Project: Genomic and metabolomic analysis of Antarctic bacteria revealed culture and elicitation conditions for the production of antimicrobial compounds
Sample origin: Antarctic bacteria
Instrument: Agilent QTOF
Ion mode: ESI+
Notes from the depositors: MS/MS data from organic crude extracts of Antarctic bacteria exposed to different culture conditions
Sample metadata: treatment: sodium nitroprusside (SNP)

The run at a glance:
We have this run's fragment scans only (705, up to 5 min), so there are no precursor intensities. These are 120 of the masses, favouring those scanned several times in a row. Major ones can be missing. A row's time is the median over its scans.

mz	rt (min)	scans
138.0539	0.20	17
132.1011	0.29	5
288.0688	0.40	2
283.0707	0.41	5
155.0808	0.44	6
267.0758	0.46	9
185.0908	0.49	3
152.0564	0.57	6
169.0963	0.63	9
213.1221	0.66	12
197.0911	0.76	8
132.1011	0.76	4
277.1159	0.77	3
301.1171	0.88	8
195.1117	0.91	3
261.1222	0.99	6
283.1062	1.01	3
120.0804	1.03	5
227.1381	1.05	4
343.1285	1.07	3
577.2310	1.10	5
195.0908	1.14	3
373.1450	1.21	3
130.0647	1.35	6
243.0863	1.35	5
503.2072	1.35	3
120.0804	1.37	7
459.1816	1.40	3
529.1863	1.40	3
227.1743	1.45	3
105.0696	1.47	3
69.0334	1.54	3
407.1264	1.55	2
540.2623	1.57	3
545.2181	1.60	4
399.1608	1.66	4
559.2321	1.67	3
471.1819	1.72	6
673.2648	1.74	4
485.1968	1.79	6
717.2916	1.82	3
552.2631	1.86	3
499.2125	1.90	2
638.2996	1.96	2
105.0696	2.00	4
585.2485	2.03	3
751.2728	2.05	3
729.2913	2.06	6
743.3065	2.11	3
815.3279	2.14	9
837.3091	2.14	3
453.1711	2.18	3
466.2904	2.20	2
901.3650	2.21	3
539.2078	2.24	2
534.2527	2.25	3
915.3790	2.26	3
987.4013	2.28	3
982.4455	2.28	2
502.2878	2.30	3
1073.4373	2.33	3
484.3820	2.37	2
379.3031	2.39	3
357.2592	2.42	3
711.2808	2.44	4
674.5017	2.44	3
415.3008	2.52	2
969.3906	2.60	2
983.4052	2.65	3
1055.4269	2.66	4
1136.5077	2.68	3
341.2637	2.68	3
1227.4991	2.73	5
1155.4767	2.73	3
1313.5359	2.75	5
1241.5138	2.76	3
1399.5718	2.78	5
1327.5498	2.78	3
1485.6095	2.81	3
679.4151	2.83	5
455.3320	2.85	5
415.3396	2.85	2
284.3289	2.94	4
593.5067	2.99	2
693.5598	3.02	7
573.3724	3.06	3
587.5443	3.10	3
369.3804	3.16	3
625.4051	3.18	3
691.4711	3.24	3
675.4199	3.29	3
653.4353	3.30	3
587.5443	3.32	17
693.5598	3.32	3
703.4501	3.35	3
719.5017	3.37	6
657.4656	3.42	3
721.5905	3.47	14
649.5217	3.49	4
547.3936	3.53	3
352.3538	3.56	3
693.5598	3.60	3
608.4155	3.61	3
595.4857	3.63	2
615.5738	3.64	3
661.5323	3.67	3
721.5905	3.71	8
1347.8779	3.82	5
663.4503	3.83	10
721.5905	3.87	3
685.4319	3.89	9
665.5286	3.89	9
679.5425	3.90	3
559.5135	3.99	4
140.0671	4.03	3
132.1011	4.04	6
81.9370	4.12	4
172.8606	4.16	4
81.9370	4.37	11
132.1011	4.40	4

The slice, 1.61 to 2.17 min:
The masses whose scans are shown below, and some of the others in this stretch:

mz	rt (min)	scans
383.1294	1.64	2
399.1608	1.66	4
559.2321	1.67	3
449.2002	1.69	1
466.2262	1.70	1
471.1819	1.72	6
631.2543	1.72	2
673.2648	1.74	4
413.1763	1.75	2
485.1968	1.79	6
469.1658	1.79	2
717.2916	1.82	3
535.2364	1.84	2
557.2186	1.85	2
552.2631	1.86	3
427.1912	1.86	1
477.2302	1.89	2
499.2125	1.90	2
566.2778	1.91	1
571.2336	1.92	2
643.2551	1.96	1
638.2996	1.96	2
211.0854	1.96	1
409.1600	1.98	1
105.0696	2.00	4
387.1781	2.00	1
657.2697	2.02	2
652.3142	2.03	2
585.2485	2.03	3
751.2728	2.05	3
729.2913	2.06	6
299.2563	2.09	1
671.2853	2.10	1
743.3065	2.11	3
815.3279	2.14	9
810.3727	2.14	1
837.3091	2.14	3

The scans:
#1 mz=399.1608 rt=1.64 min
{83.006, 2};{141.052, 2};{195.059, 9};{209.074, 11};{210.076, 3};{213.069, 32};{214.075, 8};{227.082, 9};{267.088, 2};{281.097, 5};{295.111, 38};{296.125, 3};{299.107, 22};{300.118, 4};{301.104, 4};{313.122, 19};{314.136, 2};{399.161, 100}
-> Likely formula C17H28O9 ([M+Na]+, ion C17H28NaO9+). (p = 0.97). Likely class: Carboxylic acids and derivatives.
Chance of each structure for C17H28O9 [M+Na]+:
- COC(=O)CC(C)OC(=O)CC(C)OC(=O)CC(C)OC(=O)CC(C)O (in silico) (0.20)
- not listed (0.80)
Peak assignments:
- 399.161 = precursor
- 313.122 = C13H22NaO7+
- 299.107 = C12H20NaO7+
- 281.097 = C12H18NaO6+
- 213.069 = C17H9+
- 141.052 = C5H10NaO3+

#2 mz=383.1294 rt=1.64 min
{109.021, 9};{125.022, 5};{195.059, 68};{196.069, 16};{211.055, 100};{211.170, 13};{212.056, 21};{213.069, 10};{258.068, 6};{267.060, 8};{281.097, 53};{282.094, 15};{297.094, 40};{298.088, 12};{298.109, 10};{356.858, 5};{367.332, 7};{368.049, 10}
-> Formula candidates: C14H27N2O6S2+, score 0.08. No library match.

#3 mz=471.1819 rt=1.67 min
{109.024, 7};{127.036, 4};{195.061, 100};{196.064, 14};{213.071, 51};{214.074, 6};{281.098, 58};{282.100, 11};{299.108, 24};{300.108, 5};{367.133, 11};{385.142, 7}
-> [M+Na]+ of C20H32O11, probably CC(O)CC(=O)OC(C)CC(=O)OC(C)CC(=O)OC(C)CC(=O)OC(C)CC(=O)O. (p = 0.75). Likely class: Carboxylic acids and derivatives.
Chance of each structure for C20H32O11 [M+Na]+:
- CC(O)CC(=O)OC(C)CC(=O)OC(C)CC(=O)OC(C)CC(=O)OC(C)CC(=O)O (0.75)
- not listed (0.25)
Peak assignments:
- 385.142 = C16H26NaO9+
- 367.133 = C16H24NaO8+
- 299.108 = C12H20NaO7+
- 281.098 = C12H18NaO6+
- 195.061 = C8H12NaO4+
- 127.036 = C4H8NaO3+

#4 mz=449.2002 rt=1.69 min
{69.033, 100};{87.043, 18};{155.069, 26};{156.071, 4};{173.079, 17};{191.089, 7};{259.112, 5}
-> Appears at about the same time as scan 3, and together they fit one molecule, C20H32O11, as [M+Na]+ there and [M+H]+ here. [M+H]+ of C20H32O11, probably CC(O)CC(=O)OC(C)CC(=O)OC(C)CC(=O)OC(C)CC(=O)OC(C)CC(=O)O. (p = 0.76). Likely class: Carboxylic acids and derivatives.
Chance of each structure for C20H32O11 [M+H]+:
- CC(O)CC(=O)OC(C)CC(=O)OC(C)CC(=O)OC(C)CC(=O)OC(C)CC(=O)O (0.76)
- not listed (0.24)
Peak assignments:
- 191.089 = C8H15O5+
- 173.079 = C8H13O4+
- 155.069 = C8H11O3+
- 87.043 = C4H7O2+
- 69.033 = C4H5O+

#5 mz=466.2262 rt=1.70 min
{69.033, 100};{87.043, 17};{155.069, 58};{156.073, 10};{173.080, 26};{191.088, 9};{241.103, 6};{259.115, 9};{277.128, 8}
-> Appears at about the same time as scan 3, and the two masses fit one molecule, C20H32O11, as [M+Na]+ there and [M+NH4]+ here. [M+NH4]+ of C20H32O11; best candidate, uncertain: CC(O)CC(=O)OC(C)CC(=O)OC(C)CC(=O)OC(C)CC(=O)OC(C)CC(=O)O. (p = 0.67).
Chance of each structure for C20H32O11 [M+NH4]+:
- CC(O)CC(=O)OC(C)CC(=O)OC(C)CC(=O)OC(C)CC(=O)OC(C)CC(=O)O (0.67)
- not listed (0.33)
Peak assignments:
- 277.128 = C12H21O7+
- 259.115 = C12H19O6+
- 173.080 = C8H13O4+
- 155.069 = C8H11O3+
- 87.043 = C4H7O2+
- 69.033 = C4H5O+

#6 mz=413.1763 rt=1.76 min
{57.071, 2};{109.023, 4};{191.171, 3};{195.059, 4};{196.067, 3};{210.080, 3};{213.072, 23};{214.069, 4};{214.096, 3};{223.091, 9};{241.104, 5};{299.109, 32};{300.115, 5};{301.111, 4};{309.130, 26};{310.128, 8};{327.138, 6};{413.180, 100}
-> Likely formula C18H30O9 ([M+Na]+, ion C18H30NaO9+). (p = 0.90). Likely class: Carboxylic acids and derivatives.
Chance of each structure for C18H30O9 [M+Na]+:
- CCOC(=O)CC(C)OC(=O)CC(C)OC(=O)CC(C)OC(=O)CC(C)O (in silico) (0.16)
- not listed (0.84)
Peak assignments:
- 413.180 = precursor
- 327.138 = C14H24NaO7+
- 241.104 = C10H18NaO5+
- 213.072 = C8H14NaO5+
- 57.071 = C4H9+

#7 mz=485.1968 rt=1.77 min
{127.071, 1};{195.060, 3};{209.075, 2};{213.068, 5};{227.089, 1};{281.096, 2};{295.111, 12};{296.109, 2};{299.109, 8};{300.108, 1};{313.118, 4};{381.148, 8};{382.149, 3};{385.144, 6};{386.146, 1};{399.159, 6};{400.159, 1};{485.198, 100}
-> Likely formula C21H34O11 ([M+Na]+, ion C21H34NaO11+). (p = 0.96). Likely class: Carboxylic acids and derivatives.
Chance of each structure for C21H34O11 [M+Na]+:
- COC(=O)CC(C)OC(=O)CC(C)OC(=O)CC(C)OC(=O)CC(C)OC(=O)CC(C)O (in silico) (0.23)
- not listed (0.77)
Peak assignments:
- 485.198 = precursor
- 399.159 = C17H28NaO9+
- 385.144 = C16H26NaO9+
- 381.148 = C17H26NaO8+
- 281.096 = C12H18NaO6+
- 127.071 = C5H12NaO2+

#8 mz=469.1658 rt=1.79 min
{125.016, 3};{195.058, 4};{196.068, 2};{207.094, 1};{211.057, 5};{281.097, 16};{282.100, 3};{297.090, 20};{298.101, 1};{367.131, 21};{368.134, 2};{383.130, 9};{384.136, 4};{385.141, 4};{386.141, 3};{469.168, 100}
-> Best ion formula, uncertain: C20H30NaO11+. (p = 0.62).
Peak assignments:
- 469.168 = precursor
- 367.131 = C16H24NaO8+
- 281.097 = C12H18NaO6+
- 211.057 = C8H12NaO5+

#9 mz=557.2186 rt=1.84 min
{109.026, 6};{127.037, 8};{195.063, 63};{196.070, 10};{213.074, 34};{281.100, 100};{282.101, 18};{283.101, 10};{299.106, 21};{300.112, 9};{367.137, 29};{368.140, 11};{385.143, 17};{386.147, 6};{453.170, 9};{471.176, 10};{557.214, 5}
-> [M+Na]+ of C24H38O13, probably CC(O)CC(=O)OC(C)CC(=O)OC(C)CC(=O)OC(C)CC(=O)OC(C)CC(=O)OC(C)CC(=O)O. (p = 0.77). Likely class: Carboxylic acids and derivatives.
Chance of each structure for C24H38O13 [M+Na]+:
- CC(O)CC(=O)OC(C)CC(=O)OC(C)CC(=O)OC(C)CC(=O)OC(C)CC(=O)OC(C)CC(=O)O (0.77)
- not listed (0.23)
Peak assignments:
- 557.214 = precursor
- 385.143 = C16H26NaO9+
- 283.101 = C10H19O9+
- 109.026 = C4H6NaO2+

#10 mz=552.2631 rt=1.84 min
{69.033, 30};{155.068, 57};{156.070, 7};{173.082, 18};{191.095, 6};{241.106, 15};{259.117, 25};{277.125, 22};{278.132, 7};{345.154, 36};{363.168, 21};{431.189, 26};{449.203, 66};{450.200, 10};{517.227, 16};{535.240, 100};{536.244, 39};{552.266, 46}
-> Appears at about the same time as scan 9, and together they fit one molecule, C24H38O13, as [M+Na]+ there and [M+NH4]+ here. [M+NH4]+ of C24H38O13, probably CC(O)CC(=O)OC(C)CC(=O)OC(C)CC(=O)OC(C)CC(=O)OC(C)CC(=O)OC(C)CC(=O)O. (p = 0.73).
Chance of each structure for C24H38O13 [M+NH4]+:
- CC(O)CC(=O)OC(C)CC(=O)OC(C)CC(=O)OC(C)CC(=O)OC(C)CC(=O)OC(C)CC(=O)O (0.73)
- not listed (0.27)
Peak assignments:
- 552.266 = precursor
- 535.240 = C24H39O13+
- 517.227 = C24H37O12+
- 450.200 = C19H32NO11+
- 449.203 = C20H33O11+
- 431.189 = C20H31O10+
- 345.154 = C16H25O8+
- 277.125 = C12H21O7+
- 259.117 = C12H19O6+
- 241.106 = C12H17O5+
- 155.068 = C8H11O3+
- 69.033 = C4H5O+

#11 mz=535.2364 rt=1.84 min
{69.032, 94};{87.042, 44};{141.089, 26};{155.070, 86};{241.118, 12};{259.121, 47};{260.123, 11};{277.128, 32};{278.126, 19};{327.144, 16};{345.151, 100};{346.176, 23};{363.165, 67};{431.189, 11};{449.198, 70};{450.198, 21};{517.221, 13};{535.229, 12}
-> Appears at about the same time as scan 9, and the two masses fit one molecule, C24H38O13, as [M+Na]+ there and [M+H]+ here. [M+H]+ of C24H38O13; best candidate, uncertain: CC(O)CC(=O)OC(C)CC(=O)OC(C)CC(=O)OC(C)CC(=O)OC(C)CC(=O)OC(C)CC(=O)O. (p = 0.62). Likely class: Carboxylic acids and derivatives.
Chance of each structure for C24H38O13 [M+H]+:
- CC(O)CC(=O)OC(C)CC(=O)OC(C)CC(=O)OC(C)CC(=O)OC(C)CC(=O)OC(C)CC(=O)O (0.62)
- not listed (0.38)
Peak assignments:
- 449.198 = C20H33O11+
- 431.189 = C20H31O10+
- 363.165 = C16H27O9+
- 345.151 = C16H25O8+
- 327.144 = C16H23O7+
- 277.128 = C12H21O7+
- 155.070 = C8H11O3+
- 141.089 = C8H13O2+
- 69.032 = C4H5O+

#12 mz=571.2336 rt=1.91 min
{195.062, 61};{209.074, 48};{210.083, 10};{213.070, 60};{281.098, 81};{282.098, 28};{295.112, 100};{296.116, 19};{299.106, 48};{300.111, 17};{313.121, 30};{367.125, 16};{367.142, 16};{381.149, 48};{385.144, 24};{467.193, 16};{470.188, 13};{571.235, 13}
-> Likely formula C25H40O13 ([M+Na]+, ion C25H40NaO13+). (p = 0.94). Likely class: Carboxylic acids and derivatives.
Chance of each structure for C25H40O13 [M+Na]+:
- COC(=O)CC(C)OC(=O)CC(C)OC(=O)CC(C)OC(=O)CC(C)OC(=O)CC(C)OC(=O)CC(C)O (in silico) (0.18)
- CCC(O)C(=O)OC(CC)C(=O)OC(CC)C(=O)OC(CC)C(=O)OC(CC)C(=O)OC(CC)C(=O)OC (0.04)
- not listed (0.78)
Peak assignments:
- 571.235 = precursor
- 467.193 = C23H31O10+
- 385.144 = C16H26NaO9+
- 381.149 = C17H26NaO8+
- 367.125 = C14H23O11+
- 213.070 = C17H9+
- 195.062 = C8H12NaO4+

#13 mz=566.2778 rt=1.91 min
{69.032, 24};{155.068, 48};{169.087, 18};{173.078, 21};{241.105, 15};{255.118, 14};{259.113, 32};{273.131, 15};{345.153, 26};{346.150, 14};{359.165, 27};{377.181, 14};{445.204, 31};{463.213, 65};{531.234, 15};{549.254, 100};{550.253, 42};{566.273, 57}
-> Comes out with scan 12, and together they fit one molecule, C25H40O13, as [M+Na]+ there and [M+NH4]+ here. So this ion is probably C25H44NO13+.
Chance of each structure for C25H40O13 [M+NH4]+:
- COC(=O)CC(C)OC(=O)CC(C)OC(=O)CC(C)OC(=O)CC(C)OC(=O)CC(C)OC(=O)CC(C)O (in silico) (0.18)
- not listed (0.82)
Peak assignments:
- 566.273 = precursor
- 549.254 = C25H41O13+
- 463.213 = C21H35O11+
- 445.204 = C21H33O10+
- 377.181 = C17H29O9+
- 346.150 = C15H24NO8+
- 345.153 = C16H25O8+
- 273.131 = C13H21O6+
- 259.113 = C19H15O+
- 255.118 = C20H15+
- 241.105 = C12H17O5+
- 169.087 = C9H13O3+
- 69.032 = C4H5O+

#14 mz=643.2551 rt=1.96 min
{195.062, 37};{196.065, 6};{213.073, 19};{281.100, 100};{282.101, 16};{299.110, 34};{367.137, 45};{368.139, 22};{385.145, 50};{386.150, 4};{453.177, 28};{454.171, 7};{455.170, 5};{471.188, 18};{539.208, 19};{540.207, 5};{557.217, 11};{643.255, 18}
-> [M+Na]+ of C28H44O15, probably CC(O)CC(=O)OC(C)CC(=O)OC(C)CC(=O)OC(C)CC(=O)OC(C)CC(=O)OC(C)CC(=O)OC(C)CC(=O)O. (p = 0.79). Likely class: Carboxylic acids and derivatives.
Chance of each structure for C28H44O15 [M+Na]+:
- CC(O)CC(=O)OC(C)CC(=O)OC(C)CC(=O)OC(C)CC(=O)OC(C)CC(=O)OC(C)CC(=O)OC(C)CC(=O)O (0.79)
- not listed (0.21)
Peak assignments:
- 643.255 = precursor
- 471.188 = C22H31O11+
- 195.062 = C8H12NaO4+

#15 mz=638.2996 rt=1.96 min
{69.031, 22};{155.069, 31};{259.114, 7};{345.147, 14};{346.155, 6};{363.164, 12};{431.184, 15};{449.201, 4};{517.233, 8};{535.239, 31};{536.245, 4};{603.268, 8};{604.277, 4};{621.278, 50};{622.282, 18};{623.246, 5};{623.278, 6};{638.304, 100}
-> Appears at about the same time as scan 14, and the two masses fit one molecule, C28H44O15, as [M+Na]+ there and [M+NH4]+ here. [M+NH4]+ of C28H44O15, probably CC(O)CC(=O)OC(C)CC(=O)OC(C)CC(=O)OC(C)CC(=O)OC(C)CC(=O)OC(C)CC(=O)OC(C)CC(=O)O. (p = 0.73). Likely class: Carboxylic acids and derivatives. A better scan would help confirm this.
Chance of each structure for C28H44O15 [M+NH4]+:
- CC(O)CC(=O)OC(C)CC(=O)OC(C)CC(=O)OC(C)CC(=O)OC(C)CC(=O)OC(C)CC(=O)OC(C)CC(=O)O (0.73)
- not listed (0.27)
Peak assignments:
- 638.304 = precursor
- 621.278 = C28H45O15+
- 603.268 = C28H43O14+
- 535.239 = C24H39O13+
- 449.201 = C20H33O11+
- 363.164 = C16H27O9+
- 345.147 = C23H21O3+
- 259.114 = C12H19O6+
- 155.069 = C8H11O3+

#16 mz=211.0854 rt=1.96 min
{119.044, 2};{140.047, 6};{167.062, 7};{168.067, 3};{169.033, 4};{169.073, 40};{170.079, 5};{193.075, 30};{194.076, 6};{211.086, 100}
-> Composition C13H11N2O+; not identified further. A better scan would help confirm this.

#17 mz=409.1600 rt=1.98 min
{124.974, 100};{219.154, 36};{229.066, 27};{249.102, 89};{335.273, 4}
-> Best ion formula, uncertain: C22H26NaO6+. A better scan would help confirm this. Much of the strong signal is not assigned to this ion.

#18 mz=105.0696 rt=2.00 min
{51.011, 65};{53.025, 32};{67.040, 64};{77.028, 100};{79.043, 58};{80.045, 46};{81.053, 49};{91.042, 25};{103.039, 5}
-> Best ion formula, uncertain: C8H9+. A better scan would help confirm this.

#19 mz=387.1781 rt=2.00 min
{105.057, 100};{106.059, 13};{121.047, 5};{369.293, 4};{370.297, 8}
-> Best ion formula, uncertain: C22H27O6+. A better scan would help confirm this. Much of the strong signal is not assigned to this ion.

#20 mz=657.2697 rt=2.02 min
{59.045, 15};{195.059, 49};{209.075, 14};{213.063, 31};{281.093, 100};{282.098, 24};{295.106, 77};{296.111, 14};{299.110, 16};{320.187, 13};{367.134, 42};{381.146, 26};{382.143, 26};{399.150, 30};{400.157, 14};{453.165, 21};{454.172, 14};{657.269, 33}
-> Likely formula C29H46O15 ([M+Na]+, ion C29H46NaO15+). Another ion of the same compound would help confirm this. (p = 0.77)

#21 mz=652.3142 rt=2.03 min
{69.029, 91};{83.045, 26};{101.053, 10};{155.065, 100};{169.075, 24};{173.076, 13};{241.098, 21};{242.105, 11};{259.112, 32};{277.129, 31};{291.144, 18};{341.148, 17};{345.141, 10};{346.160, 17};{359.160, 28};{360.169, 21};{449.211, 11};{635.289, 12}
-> Comes out with scan 20, and together they fit one molecule, C29H46O15, as [M+Na]+ there and [M+NH4]+ here. That would make the ion C29H50NO15+.

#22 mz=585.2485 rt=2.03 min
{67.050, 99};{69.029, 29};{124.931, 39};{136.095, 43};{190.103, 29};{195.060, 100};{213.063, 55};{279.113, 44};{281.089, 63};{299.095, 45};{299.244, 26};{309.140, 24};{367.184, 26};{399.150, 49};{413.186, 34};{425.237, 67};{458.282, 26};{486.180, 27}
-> Composition C26H42NaO13+; not identified further. A better scan would help confirm this.

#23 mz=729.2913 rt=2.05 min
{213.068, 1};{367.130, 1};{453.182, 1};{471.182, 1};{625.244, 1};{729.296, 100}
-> Likely formula C32H50O17 ([M+Na]+, ion C32H50NaO17+). (p = 0.93). Likely class: Carboxylic acids and derivatives. A better scan would help confirm this.
Chance of each structure for C32H50O17 [M+Na]+:
- CC(O)CC(=O)OC(C)CC(=O)OC(C)CC(=O)OC(C)CC(=O)OC(C)CC(=O)OC(C)CC(=O)OC(C)CC(=O)OC(C)CC(=O)O (in silico) (0.21)
- not listed (0.79)
Peak assignments:
- 729.296 = precursor
- 453.182 = C15H33O15+

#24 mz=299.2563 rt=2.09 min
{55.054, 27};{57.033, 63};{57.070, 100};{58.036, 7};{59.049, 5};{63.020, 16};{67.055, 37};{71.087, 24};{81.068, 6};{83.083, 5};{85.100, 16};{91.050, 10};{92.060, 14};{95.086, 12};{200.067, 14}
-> Likely the lipid MG 15:0 (C18H36O4, [M+H-H2O]+). (p = 0.70).
Peak assignments:
- 95.086 = C7H11+
- 85.100 = C6H13+
- 71.087 = C5H11+
- 67.055 = C5H7+
- 59.049 = C3H7O+
- 57.070 = C4H9+
- 57.033 = C3H5O+
- 55.054 = C4H7+

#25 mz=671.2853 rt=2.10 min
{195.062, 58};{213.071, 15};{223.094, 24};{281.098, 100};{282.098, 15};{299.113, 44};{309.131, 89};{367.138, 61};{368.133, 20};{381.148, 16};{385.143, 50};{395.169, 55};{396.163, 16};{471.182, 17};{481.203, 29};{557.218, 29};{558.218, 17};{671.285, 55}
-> Likely formula C30H48O15 ([M+Na]+, ion C30H48NaO15+). (p = 0.93).
Peak assignments:
- 671.285 = precursor
- 385.143 = C16H26NaO9+
- 381.148 = C17H26NaO8+
- 299.113 = C14H19O7+
- 195.062 = C8H12NaO4+

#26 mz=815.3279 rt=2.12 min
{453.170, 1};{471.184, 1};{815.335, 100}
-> [M+Na]+ of C36H56O19, probably CC(O)CC(=O)OC(C)CC(=O)OC(C)CC(=O)OC(C)CC(=O)OC(C)CC(=O)OC(C)CC(=O)OC(C)CC(=O)OC(C)CC(=O)OC(C)CC(=O)O. (p = 0.74). Likely class: Carboxylic acids and derivatives. A better scan would help confirm this.
Chance of each structure for C36H56O19 [M+Na]+:
- CC(O)CC(=O)OC(C)CC(=O)OC(C)CC(=O)OC(C)CC(=O)OC(C)CC(=O)OC(C)CC(=O)OC(C)CC(=O)OC(C)CC(=O)OC(C)CC(=O)O (0.74)
- not listed (0.26)

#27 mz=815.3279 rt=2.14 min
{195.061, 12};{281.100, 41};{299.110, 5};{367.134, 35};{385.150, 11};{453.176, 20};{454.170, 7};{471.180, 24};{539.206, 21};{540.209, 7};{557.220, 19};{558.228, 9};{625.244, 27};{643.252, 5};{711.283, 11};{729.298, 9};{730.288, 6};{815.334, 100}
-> [M+Na]+ of C36H56O19, probably CC(O)CC(=O)OC(C)CC(=O)OC(C)CC(=O)OC(C)CC(=O)OC(C)CC(=O)OC(C)CC(=O)OC(C)CC(=O)OC(C)CC(=O)OC(C)CC(=O)O. (p = 0.76).
Chance of each structure for C36H56O19 [M+Na]+:
- CC(O)CC(=O)OC(C)CC(=O)OC(C)CC(=O)OC(C)CC(=O)OC(C)CC(=O)OC(C)CC(=O)OC(C)CC(=O)OC(C)CC(=O)OC(C)CC(=O)O (0.76)
- not listed (0.24)
Peak assignments:
- 815.334 = precursor
- 195.061 = C8H12NaO4+

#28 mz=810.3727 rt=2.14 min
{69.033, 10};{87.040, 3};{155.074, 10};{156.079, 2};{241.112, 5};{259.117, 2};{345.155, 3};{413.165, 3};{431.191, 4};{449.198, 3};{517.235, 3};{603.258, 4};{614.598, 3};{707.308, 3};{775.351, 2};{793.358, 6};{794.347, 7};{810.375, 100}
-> Appears at about the same time as scan 26, and together they fit one molecule, C36H56O19, as [M+Na]+ there and [M+NH4]+ here. That would make the ion C36H60NO19+.
Peak assignments:
- 810.375 = precursor
- 794.347 = C35H56NO19+
- 707.308 = C32H51O17+
- 603.258 = C28H43O14+
- 449.198 = C20H33O11+
- 431.191 = C20H31O10+
- 413.165 = C16H29O12+
- 345.155 = C16H25O8+
- 259.117 = C12H19O6+
- 69.033 = C4H5O+

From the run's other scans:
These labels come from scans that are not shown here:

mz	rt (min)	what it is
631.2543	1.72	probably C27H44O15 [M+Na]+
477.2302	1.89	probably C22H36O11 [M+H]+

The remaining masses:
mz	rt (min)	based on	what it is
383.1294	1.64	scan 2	unknown
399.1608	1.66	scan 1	probably C17H28O9 [M+Na]+
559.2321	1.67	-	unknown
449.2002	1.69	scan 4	likely CC(O)CC(=O)OC(C)CC(=O)OC(C)CC(=O)OC(C)CC(=O)OC(C)CC(=O)O, C20H32O11 [M+H]+
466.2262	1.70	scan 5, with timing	probably [M+NH4]+ of the molecule that gives 449.2002 (C20H32O11)
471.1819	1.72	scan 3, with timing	probably [M+Na]+ of the molecule that gives 449.2002 (C20H32O11)
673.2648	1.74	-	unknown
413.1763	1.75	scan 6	probably C18H30O9 [M+Na]+
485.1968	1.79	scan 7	probably C21H34O11 [M+Na]+
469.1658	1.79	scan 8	tentatively C20H30NaO11+
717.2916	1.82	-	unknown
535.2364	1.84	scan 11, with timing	probably [M+H]+ of the molecule that gives 552.2631 (C24H38O13), usually a lab contaminant
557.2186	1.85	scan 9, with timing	probably [M+Na]+ of the molecule that gives 552.2631 (C24H38O13), usually a lab contaminant
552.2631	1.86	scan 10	likely CC(O)CC(=O)OC(C)CC(=O)OC(C)CC(=O)OC(C)CC(=O)OC(C)CC(=O)OC(C)CC(=O)O, C24H38O13 [M+NH4]+, usually a lab contaminant
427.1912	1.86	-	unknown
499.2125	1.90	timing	probably [M+Na]+ of the molecule that gives 477.2302 (C22H36O11)
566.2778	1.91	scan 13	probably C25H40O13 [M+NH4]+
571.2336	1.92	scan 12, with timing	probably [M+Na]+ of the molecule that gives 566.2778 (C25H40O13)
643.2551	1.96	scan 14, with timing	probably [M+Na]+ of the molecule that gives 638.2996 (C28H44O15), usually a lab contaminant
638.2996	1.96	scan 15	likely CC(O)CC(=O)OC(C)CC(=O)OC(C)CC(=O)OC(C)CC(=O)OC(C)CC(=O)OC(C)CC(=O)OC(C)CC(=O)O, C28H44O15 [M+NH4]+, usually a lab contaminant
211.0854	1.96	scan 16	probably C13H11N2O+
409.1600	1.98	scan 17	tentatively C22H26NaO6+ (the spectrum may be mixed)
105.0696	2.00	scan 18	tentatively C8H9+
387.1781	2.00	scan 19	tentatively C22H27O6+ (the spectrum may be mixed)
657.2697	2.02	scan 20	probably C29H46O15 [M+Na]+
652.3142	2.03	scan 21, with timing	probably [M+NH4]+ of the molecule that gives 657.2697 (C29H46O15)
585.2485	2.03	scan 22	probably C26H42NaO13+
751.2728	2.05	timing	probably [M+2Na-H]+ of the molecule that gives 729.2913 (C32H50O17)
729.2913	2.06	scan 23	probably C32H50O17 [M+Na]+
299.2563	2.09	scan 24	likely MG 15:0, C18H36O4 [M+H-H2O]+
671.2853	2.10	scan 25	probably C30H48O15 [M+Na]+
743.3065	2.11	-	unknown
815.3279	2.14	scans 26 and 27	likely CC(O)CC(=O)OC(C)CC(=O)OC(C)CC(=O)OC(C)CC(=O)OC(C)CC(=O)OC(C)CC(=O)OC(C)CC(=O)OC(C)CC(=O)OC(C)CC(=O)O, C36H56O19 [M+Na]+, usually a lab contaminant
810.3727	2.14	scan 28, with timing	probably [M+NH4]+ of the molecule that gives 815.3279 (C36H56O19), usually a lab contaminant
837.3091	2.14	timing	probably [M+2Na-H]+ of the molecule that gives 815.3279 (C36H56O19), usually a lab contaminant

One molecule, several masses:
- At 1.69 min, 3 masses probably come from one molecule, likely CC(O)CC(=O)OC(C)CC(=O)OC(C)CC(=O)OC(C)CC(=O)OC(C)CC(=O)O (C20H32O11): 449.2002 [M+H]+, 471.1819 [M+Na]+ and 466.2262 [M+NH4]+.
- At 1.86 min, 3 masses probably come from one molecule, likely CC(O)CC(=O)OC(C)CC(=O)OC(C)CC(=O)OC(C)CC(=O)OC(C)CC(=O)OC(C)CC(=O)O (C24H38O13), usually a lab contaminant: 552.2631 [M+NH4]+, 535.2364 [M+H]+ and 557.2186 [M+Na]+.
- At 1.89 min, 2 masses probably come from one molecule, C22H36O11: 477.2302 [M+H]+ and 499.2125 [M+Na]+.
- At 1.91 min, 2 masses probably come from one molecule, C25H40O13: 566.2778 [M+NH4]+ and 571.2336 [M+Na]+.
- At 1.96 min, 2 masses probably come from one molecule, likely CC(O)CC(=O)OC(C)CC(=O)OC(C)CC(=O)OC(C)CC(=O)OC(C)CC(=O)OC(C)CC(=O)OC(C)CC(=O)O (C28H44O15), usually a lab contaminant: 638.2996 [M+NH4]+ and 643.2551 [M+Na]+.
- At 2.02 min, 2 masses probably come from one molecule, C29H46O15: 657.2697 [M+Na]+ and 652.3142 [M+NH4]+.
- At 2.06 min, 2 masses probably come from one molecule, C32H50O17: 729.2913 [M+Na]+ and 751.2728 [M+2Na-H]+.
- At 2.14 min, 3 masses probably come from one molecule, likely CC(O)CC(=O)OC(C)CC(=O)OC(C)CC(=O)OC(C)CC(=O)OC(C)CC(=O)OC(C)CC(=O)OC(C)CC(=O)OC(C)CC(=O)OC(C)CC(=O)O (C36H56O19), usually a lab contaminant: 815.3279 [M+Na]+, 810.3727 [M+NH4]+ and 837.3091 [M+2Na-H]+.